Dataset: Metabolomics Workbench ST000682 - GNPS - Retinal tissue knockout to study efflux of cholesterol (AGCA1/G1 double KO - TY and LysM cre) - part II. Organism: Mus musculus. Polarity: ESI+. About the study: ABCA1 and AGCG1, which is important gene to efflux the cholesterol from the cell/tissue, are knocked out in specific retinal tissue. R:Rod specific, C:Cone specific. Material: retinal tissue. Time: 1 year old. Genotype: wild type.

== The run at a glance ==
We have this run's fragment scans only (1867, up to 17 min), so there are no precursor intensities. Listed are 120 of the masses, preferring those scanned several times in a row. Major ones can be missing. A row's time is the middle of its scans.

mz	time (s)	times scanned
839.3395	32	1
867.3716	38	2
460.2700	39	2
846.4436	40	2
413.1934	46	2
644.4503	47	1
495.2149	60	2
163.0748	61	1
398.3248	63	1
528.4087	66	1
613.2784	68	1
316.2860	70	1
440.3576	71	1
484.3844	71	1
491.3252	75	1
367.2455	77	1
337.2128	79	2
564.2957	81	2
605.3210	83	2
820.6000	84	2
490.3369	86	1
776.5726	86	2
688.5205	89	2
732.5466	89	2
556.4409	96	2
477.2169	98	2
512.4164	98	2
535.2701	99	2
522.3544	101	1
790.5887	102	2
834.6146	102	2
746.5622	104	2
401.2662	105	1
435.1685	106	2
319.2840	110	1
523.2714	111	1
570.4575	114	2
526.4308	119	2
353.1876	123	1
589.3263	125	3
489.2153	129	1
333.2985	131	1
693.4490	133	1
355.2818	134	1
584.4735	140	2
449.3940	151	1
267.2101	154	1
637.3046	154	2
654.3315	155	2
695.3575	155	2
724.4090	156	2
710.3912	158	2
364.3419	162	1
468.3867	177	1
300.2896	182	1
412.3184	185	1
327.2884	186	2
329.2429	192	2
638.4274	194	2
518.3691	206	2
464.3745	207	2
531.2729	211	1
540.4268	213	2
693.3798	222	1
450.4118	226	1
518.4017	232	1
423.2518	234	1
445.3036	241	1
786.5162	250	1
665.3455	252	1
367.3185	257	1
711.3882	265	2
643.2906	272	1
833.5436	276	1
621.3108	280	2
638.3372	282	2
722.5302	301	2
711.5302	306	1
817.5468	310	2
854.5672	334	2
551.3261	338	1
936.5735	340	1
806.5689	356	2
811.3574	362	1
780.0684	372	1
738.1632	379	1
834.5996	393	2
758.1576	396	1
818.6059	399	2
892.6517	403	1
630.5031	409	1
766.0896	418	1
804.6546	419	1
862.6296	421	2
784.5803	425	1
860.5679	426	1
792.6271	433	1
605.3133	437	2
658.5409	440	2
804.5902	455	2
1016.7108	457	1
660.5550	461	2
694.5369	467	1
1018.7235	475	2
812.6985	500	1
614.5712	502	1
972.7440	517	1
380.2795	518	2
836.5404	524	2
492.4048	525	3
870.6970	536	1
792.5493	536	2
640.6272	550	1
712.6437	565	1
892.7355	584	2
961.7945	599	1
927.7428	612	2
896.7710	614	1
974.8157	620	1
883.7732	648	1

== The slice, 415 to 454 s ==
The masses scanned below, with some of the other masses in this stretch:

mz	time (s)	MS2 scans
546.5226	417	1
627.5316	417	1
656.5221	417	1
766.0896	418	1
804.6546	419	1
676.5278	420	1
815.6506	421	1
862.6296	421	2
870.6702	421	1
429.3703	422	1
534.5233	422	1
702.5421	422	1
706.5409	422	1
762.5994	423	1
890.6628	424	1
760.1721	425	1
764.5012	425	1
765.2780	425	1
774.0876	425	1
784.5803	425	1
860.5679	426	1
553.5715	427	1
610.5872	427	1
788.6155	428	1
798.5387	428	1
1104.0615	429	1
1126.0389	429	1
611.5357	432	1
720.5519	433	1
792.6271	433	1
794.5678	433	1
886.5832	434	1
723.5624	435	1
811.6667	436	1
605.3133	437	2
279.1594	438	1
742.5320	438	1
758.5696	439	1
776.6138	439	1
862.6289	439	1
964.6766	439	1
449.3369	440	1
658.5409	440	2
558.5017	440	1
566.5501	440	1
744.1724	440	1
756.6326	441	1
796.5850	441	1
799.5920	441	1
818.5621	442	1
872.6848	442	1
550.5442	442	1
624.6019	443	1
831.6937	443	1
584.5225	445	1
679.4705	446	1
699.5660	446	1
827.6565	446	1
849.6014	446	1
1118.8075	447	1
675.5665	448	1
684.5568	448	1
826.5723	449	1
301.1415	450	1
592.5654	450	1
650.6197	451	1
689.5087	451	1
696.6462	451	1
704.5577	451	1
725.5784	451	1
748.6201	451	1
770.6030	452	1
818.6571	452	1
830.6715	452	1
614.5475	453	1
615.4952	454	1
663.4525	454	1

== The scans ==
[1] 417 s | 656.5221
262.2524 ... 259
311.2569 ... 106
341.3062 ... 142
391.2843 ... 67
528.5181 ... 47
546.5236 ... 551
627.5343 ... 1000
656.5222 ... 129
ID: Likely inorganic or metal-containing ion.

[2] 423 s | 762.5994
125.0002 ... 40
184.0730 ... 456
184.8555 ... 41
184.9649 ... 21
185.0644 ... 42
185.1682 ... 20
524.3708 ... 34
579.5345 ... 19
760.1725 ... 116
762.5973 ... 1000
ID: Fragments are those of a phosphatidylcholine. Mass fits PC 34:0, C42H84NO8P, as [M+H]+.
Peaks: 762.5973: C42H85NO8P+ precursor; 579.5345: C37H71O4+; 524.3708: C26H55NO7P+; 184.0730: C5H15NO4P+; 125.0002: C2H6O4P+

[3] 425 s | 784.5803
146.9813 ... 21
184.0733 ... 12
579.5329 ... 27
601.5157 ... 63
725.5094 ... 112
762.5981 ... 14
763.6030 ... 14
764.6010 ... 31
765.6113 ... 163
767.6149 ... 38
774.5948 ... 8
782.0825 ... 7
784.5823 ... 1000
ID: Comes out with scan 2, and the two masses fit one molecule, C42H84NO8P, as [M+H]+ there and [M+Na]+ here. The ion is then C42H84NNaO8P+.

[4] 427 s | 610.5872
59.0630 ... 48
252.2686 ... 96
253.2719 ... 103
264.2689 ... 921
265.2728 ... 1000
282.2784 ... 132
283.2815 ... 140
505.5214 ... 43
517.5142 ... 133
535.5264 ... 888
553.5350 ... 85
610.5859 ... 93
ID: Likely inorganic or metal-containing ion. A better scan would help confirm this.

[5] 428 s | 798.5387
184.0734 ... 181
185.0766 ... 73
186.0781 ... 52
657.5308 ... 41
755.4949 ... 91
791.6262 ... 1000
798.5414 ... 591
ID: Ion formula C45H78NNaO7P+; adduct and structure open. This ion alone may not settle the call. Much of the strong signal is not assigned to this ion.

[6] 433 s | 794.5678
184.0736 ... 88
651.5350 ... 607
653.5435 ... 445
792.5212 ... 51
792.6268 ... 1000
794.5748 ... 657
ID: Best ion formula, uncertain: C45H81NO8P+. Likely class: Glycerophospholipids.
Peaks: 794.5748: C45H81NO8P+ precursor; 184.0736: C5H15NO4P+

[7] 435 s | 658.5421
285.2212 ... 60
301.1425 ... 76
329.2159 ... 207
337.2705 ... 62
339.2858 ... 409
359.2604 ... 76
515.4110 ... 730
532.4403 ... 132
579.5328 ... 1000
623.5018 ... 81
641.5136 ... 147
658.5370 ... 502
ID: Best ion formula, uncertain: C41H72NO5+.

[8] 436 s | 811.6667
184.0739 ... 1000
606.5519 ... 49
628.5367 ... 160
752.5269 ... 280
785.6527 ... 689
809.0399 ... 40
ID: Ion C47H92N2O6P+, likely [M+H]+ of C47H91N2O6P; structure open. Likely class: Sphingolipids.
Peaks: 785.6527: C45H90N2O6P+ (loss of C2H2); 184.0739: C5H15NO4P+

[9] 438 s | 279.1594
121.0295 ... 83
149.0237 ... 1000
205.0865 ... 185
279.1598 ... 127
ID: Tentatively Dibutyl phthalate, CCCCOC(=O)c1ccccc1C(=O)OCCCC or a related isomer (C16H22O4, [M+H]+). Likely class: Benzene and substituted derivatives.
Peaks: 279.1598: C16H23O4+ precursor; 205.0865: C12H13O3+ (loss of C4H10O); 149.0237: C8H5O3+; 121.0295: C7H5O2+

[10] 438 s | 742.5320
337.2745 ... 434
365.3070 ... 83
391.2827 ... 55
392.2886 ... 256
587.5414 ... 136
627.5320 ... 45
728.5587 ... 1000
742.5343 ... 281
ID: Best ion formula, uncertain: C39H78NNaO8P+. A better scan would help confirm this.

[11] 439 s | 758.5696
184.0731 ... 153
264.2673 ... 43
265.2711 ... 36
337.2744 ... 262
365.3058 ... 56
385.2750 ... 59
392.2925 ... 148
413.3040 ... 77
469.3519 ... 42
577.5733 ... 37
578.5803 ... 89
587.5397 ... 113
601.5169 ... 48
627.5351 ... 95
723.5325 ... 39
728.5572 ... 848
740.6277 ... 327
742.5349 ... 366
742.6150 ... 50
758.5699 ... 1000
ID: Best ion formula, uncertain: C42H81NO8P+.
Peaks: 758.5699: C42H81NO8P+ precursor; 742.5349: C41H77NO8P+ (loss of CH4); 728.5572: C41H79NO7P+ (loss of CH2O); 723.5325: C42H76O7P+ (loss of H2O + NH3); 627.5351: C41H71O4+; 601.5169: C39H69O4+; 587.5397: C39H71O3+; 392.2925: C20H43NO4P+; 385.2750: C25H37O3+; 365.3058: C23H41O3+; 337.2744: C21H37O3+; 264.2673: C18H34N+; 184.0731: C5H15NO4P+
Ranked candidates for C42H80NO8P [M+H]+: PE-NMe(18:2(9Z,12Z)/18:0), CCCCCC=CCC=CCCCCCCCC(=O)OCC(COP(=O)(O)OCCNC)OC(=O)CCCCCCCCCCCCCCCCC, p=8%; something else, p=92%

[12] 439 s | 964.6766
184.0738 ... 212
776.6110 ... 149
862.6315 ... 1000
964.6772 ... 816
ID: Ion C58H95NO8P+, likely [M+H]+ of C58H94NO8P; structure open. A better scan would help confirm this.
Peaks: 964.6772: C58H95NO8P+ precursor; 776.6110: C50H83NO3P+; 184.0738: C5H15NO4P+

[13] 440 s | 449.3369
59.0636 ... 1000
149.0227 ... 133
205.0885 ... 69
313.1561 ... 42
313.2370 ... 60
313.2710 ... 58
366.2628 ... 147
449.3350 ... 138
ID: Best ion formula, uncertain: C24H50O5P+. Possibly formed in the source. Much of the strong signal is not assigned to this ion.

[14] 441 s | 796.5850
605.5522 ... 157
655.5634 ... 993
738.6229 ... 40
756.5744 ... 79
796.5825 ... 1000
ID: Level 3: PE 40:4 | C45H82NO8P | [M+H]+.
Peaks: 796.5825: C45H83NO8P+ precursor; 655.5634: C43H75O4+; 605.5522: C39H73O4+

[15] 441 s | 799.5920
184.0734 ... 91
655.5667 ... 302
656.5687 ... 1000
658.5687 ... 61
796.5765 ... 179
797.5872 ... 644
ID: Best ion formula, uncertain: C44H84N2O8P+. This ion alone may not settle the call.

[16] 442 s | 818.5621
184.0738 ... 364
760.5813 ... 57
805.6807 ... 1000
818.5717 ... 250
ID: Comes out with scan 14, and the two masses fit one molecule, C45H82NO8P, as [M+H]+ there and [M+Na]+ here. The ion is then C45H82NNaO8P+.

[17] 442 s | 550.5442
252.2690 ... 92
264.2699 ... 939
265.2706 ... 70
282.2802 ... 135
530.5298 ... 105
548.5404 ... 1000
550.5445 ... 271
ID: A weak lead: Cer 36:1;O2, C36H71NO3, [M+H-H2O]+. What was isolated is the M+2 isotope of that ion.

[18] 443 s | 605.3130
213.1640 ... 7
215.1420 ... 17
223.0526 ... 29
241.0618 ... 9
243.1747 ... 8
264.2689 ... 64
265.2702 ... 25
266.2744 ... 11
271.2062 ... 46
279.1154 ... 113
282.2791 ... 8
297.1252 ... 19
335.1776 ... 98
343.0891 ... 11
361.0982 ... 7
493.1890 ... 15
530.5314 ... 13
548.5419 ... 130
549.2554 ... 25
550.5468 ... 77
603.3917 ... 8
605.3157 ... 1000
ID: Ion C33H51O6P2+, likely [M+H]+ of C33H50O6P2; structure open. Likely class: Benzene and substituted derivatives.
Peaks: 605.3157: C33H51O6P2+ precursor; 549.2554: C29H43O6P2+ (loss of C4H8); 493.1890: C25H35O6P2+; 361.0982: C15H23O6P2+; 335.1776: C19H28O3P+; 271.2062: C19H27O+; 243.1747: C17H23O+; 223.0526: C11H12O3P+; 215.1420: C15H19O+; 213.1640: C16H21+
Ranked candidates for C33H50O6P2 [M+H]+: Bis (2,4-di-tert-butylphenyl) pentaerythritol diphosphite, CC(C)(C)c1ccc(OP2OCC3(CO2)COP(Oc2ccc(C(C)(C)C)cc2C(C)(C)C)OC3)c(C(C)(C)C)c1, p=22%; CC(C)Cc1ccc(OP2OCC3(COP(Oc4ccc(C(C)(C)C)cc4CC(C)C)OC3)CO2)c(C(C)(C)C)c1, p=7%; something else, p=71%

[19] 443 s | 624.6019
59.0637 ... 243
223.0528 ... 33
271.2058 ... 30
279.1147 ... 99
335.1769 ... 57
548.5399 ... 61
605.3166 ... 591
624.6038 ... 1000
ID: Likely inorganic or metal-containing ion. A better scan would help confirm this.

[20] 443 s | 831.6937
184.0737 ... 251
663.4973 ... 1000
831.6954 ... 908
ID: Best ion formula, uncertain: C47H96N2O7P+.

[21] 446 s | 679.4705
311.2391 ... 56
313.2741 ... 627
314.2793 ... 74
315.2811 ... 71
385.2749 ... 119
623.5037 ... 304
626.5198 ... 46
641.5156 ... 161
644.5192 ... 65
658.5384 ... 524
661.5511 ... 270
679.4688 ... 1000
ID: Best ion formula, uncertain: C41H68KO5+. This ion alone may not settle the call.

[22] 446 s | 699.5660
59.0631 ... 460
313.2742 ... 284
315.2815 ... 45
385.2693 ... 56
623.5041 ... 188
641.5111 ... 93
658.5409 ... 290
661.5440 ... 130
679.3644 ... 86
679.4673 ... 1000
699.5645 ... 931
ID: Ion formula C43H75N2O5+; adduct and structure open. This ion alone may not settle the call.

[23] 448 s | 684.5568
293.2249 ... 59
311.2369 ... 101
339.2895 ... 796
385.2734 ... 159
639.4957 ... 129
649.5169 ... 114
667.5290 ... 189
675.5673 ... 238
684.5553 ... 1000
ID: Level 3: DG 18:1_22:6 | C43H70O5 | [M+NH4]+.
Peaks: 684.5553: C43H74NO5+ precursor; 667.5290: C43H71O5+ (loss of NH3); 649.5169: C43H69O4+ (loss of H2O + NH3); 639.4957: C41H67O5+ (loss of C2H7N); 385.2734: C25H37O3+; 339.2895: C21H39O3+; 311.2369: C22H31O+; 293.2249: C22H29+

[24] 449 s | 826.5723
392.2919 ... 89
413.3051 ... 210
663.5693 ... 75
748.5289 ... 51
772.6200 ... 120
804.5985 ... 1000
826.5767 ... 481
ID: Best ion formula, uncertain: C47H82NNaO7P+. This ion alone may not settle the call. Much of the strong signal is not assigned to this ion.

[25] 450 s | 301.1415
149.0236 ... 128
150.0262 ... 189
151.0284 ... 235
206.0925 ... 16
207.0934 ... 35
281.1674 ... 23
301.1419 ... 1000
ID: Ion formula C16H22NaO4+; adduct and structure open.

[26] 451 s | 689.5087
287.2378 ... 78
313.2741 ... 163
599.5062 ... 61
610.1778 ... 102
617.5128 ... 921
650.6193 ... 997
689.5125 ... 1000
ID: Comes out with scan 23, and the two masses fit one molecule, C43H70O5, as [M+NH4]+ there and [M+Na]+ here. That would make the ion C43H70NaO5+.

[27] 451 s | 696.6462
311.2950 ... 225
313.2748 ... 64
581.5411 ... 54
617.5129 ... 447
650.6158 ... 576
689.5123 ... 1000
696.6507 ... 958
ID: Likely inorganic or metal-containing ion.

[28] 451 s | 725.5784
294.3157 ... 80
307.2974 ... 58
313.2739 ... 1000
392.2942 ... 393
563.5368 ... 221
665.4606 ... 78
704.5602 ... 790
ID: Best ion formula, uncertain: C45H77N2O5+. This ion alone may not settle the call.
Peaks: 392.2942: C27H38NO+; 313.2739: C19H37O3+; 294.3157: C20H40N+

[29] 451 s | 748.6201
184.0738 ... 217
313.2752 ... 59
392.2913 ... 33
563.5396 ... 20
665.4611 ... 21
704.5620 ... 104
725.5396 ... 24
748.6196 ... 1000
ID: [M+H]+ of PC O-34:0, C42H86NO7P (rule-based lipid annotation). Sum composition; the individual chains are not resolved.
Peaks: 748.6196: C42H87NO7P+ precursor; 704.5620: C39H79NO7P+ (loss of C3H8); 563.5396: C37H71O3+; 392.2913: C20H43NO4P+; 313.2752: C19H37O3+; 184.0738: C5H15NO4P+

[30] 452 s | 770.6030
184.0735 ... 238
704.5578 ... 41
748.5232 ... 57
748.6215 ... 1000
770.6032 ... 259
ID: Elutes with scan 29, and the two masses fit one molecule, C42H86NO7P, as [M+H]+ there and [M+Na]+ here. The ion is then C42H86NNaO7P+.

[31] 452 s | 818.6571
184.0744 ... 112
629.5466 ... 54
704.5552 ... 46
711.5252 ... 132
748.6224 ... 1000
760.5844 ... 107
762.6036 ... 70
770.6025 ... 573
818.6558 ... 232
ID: Best ion formula, uncertain: C46H93NO8P+.
Peaks: 818.6558: C46H93NO8P+ precursor; 770.6025: C44H85NO7P+; 762.6036: C42H85NO8P+ (loss of C4H8); 760.5844: C42H83NO8P+ (loss of C4H10); 748.6224: C42H87NO7P+ (loss of C4H6O); 184.0744: C5H15NO4P+

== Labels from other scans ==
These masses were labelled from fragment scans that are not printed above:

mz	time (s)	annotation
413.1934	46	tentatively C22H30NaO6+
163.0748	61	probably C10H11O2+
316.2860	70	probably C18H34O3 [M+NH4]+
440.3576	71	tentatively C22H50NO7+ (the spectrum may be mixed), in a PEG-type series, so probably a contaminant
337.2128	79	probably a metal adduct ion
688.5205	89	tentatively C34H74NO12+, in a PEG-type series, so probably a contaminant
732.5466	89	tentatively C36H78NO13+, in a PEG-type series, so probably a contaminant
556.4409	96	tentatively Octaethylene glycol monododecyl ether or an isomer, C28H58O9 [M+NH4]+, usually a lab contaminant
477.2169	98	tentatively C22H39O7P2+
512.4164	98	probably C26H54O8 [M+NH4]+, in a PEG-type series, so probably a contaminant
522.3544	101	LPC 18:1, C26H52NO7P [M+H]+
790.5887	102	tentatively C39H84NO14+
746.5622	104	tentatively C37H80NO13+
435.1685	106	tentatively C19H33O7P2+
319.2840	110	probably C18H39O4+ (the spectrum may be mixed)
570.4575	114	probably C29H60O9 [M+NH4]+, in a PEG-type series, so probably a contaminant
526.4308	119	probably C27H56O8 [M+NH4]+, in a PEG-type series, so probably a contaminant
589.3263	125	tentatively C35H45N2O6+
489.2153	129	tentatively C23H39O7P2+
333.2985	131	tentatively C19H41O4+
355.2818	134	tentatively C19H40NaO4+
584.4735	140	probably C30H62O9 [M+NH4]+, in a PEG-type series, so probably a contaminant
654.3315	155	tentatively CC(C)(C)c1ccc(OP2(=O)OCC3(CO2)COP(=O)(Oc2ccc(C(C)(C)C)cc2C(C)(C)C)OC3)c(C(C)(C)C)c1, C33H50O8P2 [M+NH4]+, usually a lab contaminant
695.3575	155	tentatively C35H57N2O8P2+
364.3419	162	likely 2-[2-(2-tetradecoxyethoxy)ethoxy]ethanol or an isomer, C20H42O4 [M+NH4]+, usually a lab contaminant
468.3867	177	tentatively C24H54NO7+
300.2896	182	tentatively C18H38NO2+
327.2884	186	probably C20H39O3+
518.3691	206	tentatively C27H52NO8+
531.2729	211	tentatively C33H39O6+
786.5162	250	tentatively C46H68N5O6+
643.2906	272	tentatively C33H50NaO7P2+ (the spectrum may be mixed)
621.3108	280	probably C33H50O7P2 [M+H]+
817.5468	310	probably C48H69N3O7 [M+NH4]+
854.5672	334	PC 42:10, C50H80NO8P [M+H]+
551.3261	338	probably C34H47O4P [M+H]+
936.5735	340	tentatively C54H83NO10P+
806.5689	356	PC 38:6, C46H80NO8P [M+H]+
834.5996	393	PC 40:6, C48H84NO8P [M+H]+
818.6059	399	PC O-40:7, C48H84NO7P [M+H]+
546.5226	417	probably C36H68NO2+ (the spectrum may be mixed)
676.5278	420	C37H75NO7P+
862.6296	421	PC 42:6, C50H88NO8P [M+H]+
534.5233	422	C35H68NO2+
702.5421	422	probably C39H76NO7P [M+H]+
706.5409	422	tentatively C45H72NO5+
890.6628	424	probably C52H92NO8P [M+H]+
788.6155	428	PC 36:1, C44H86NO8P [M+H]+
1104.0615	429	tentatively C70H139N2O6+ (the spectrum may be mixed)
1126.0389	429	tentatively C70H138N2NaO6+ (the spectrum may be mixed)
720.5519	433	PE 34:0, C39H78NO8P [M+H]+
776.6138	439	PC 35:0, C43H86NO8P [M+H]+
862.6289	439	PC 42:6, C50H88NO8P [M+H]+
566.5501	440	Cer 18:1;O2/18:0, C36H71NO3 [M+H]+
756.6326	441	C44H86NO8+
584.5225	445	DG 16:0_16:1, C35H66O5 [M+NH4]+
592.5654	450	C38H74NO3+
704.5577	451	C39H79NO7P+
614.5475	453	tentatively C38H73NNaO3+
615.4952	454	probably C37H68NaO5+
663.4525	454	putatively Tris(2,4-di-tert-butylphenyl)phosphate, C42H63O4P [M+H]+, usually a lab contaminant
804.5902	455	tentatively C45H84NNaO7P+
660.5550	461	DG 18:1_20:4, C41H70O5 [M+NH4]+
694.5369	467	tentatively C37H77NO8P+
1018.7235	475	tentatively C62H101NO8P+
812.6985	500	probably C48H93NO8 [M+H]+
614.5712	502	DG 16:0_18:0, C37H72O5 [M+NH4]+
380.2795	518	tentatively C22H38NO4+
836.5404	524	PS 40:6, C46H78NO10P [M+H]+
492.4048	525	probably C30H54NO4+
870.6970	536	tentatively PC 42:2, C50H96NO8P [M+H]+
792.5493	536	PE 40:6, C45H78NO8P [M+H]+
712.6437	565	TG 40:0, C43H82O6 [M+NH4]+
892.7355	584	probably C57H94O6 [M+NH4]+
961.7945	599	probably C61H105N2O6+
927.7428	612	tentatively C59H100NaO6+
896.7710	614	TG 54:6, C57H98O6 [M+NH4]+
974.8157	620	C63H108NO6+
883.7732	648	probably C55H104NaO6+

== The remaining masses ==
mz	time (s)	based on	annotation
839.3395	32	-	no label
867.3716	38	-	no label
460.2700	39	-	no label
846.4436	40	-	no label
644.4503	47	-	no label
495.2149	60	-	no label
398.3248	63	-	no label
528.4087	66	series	likely an ethoxylated polymer, one of a series with steps of C2H4O
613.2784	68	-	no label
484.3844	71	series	likely an ethoxylated polymer, one of a series with steps of C2H4O
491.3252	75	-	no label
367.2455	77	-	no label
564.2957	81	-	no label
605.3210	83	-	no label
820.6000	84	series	likely an ethoxylated polymer, one of a series with steps of C2H4O
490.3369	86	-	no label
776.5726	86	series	likely an ethoxylated polymer, one of a series with steps of C2H4O
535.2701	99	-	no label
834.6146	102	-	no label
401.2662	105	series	likely an ethoxylated polymer, one of a series with steps of C2H4O
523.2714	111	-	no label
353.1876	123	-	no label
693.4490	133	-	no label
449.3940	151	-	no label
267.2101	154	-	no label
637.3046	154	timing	probably [M+H]+ of the molecule that gives 654.3315 (C33H50O8P2), usually a lab contaminant
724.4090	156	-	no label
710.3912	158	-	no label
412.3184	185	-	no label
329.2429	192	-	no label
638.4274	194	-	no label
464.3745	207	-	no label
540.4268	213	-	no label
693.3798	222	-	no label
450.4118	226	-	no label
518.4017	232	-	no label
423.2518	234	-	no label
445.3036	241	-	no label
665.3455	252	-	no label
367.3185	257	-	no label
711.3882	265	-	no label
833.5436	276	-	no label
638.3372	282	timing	probably [M+NH4]+ of the molecule that gives 621.3108 (C33H50O7P2)
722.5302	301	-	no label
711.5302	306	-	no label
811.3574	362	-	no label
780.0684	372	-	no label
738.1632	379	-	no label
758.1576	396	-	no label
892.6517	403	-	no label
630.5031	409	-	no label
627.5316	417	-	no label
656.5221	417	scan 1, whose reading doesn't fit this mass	no label
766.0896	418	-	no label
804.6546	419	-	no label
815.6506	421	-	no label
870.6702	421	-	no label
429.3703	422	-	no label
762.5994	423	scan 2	PC 34:0, C42H84NO8P [M+H]+
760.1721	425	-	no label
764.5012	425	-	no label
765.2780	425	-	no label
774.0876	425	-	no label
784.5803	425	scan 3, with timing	probably [M+Na]+ of the molecule that gives 762.5994 (PC 34:0)
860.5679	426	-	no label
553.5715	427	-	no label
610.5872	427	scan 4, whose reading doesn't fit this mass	no label
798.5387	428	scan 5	probably C45H78NNaO7P+ (the spectrum may be mixed)
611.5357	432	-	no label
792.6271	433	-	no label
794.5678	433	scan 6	tentatively C45H81NO8P+
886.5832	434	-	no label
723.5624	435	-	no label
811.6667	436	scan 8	probably C47H91N2O6P [M+H]+
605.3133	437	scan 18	probably C33H50O6P2 [M+H]+
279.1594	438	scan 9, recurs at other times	tentatively Dibutyl phthalate or an isomer, C16H22O4 [M+H]+, usually a lab contaminant (perhaps background, or a peak's tail)
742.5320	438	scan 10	tentatively C39H78NNaO8P+
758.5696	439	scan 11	tentatively C42H81NO8P+
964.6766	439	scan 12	probably C58H94NO8P [M+H]+
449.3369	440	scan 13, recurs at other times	tentatively C24H50O5P+ (the spectrum may be mixed) (perhaps background, or a peak's tail)
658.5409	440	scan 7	tentatively C41H72NO5+
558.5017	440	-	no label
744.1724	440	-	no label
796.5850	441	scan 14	PE 40:4, C45H82NO8P [M+H]+
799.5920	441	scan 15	tentatively C44H84N2O8P+
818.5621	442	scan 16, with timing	probably [M+Na]+ of the molecule that gives 796.5850 (PE 40:4)
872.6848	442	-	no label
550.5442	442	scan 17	perhaps an isotope peak of C36H70NO2+
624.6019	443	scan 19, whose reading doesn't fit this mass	no label
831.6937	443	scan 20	tentatively C47H96N2O7P+
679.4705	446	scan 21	tentatively C41H68KO5+
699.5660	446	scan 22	probably C43H75N2O5+
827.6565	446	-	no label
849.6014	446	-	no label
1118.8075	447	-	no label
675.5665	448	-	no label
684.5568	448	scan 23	DG 18:1_22:6, C43H70O5 [M+NH4]+
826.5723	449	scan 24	tentatively C47H82NNaO7P+ (the spectrum may be mixed)
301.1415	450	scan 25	probably C16H22NaO4+
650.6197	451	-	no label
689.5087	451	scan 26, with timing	probably [M+Na]+ of the molecule that gives 684.5568 (DG 18:1_22:6)
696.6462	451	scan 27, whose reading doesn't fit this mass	no label
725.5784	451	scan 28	tentatively C45H77N2O5+
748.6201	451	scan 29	PC O-34:0, C42H86NO7P [M+H]+
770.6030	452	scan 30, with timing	probably [M+Na]+ of the molecule that gives 748.6201 (PC O-34:0)
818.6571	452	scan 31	tentatively C46H93NO8P+
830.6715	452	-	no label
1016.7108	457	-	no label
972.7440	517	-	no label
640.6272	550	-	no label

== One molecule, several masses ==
- At 155 s, 2 masses probably come from one molecule, tentatively CC(C)(C)c1ccc(OP2(=O)OCC3(CO2)COP(=O)(Oc2ccc(C(C)(C)C)cc2C(C)(C)C)OC3)c(C(C)(C)C)c1 (C33H50O8P2), usually a lab contaminant: 654.3315 [M+NH4]+ and 637.3046 [M+H]+.
- At 280 s, 2 masses probably come from one molecule, C33H50O7P2: 621.3108 [M+H]+ and 638.3372 [M+NH4]+.
- At 423 s, 2 masses probably come from one molecule, PC 34:0 (C42H84NO8P): 762.5994 [M+H]+ and 784.5803 [M+Na]+.
- At 441 s, 2 masses probably come from one molecule, PE 40:4 (C45H82NO8P): 796.5850 [M+H]+ and 818.5621 [M+Na]+.
- At 448 s, 2 masses probably come from one molecule, DG 18:1_22:6 (C43H70O5): 684.5568 [M+NH4]+ and 689.5087 [M+Na]+.
- At 451 s, 2 masses probably come from one molecule, PC O-34:0 (C42H86NO7P): 748.6201 [M+H]+ and 770.6030 [M+Na]+.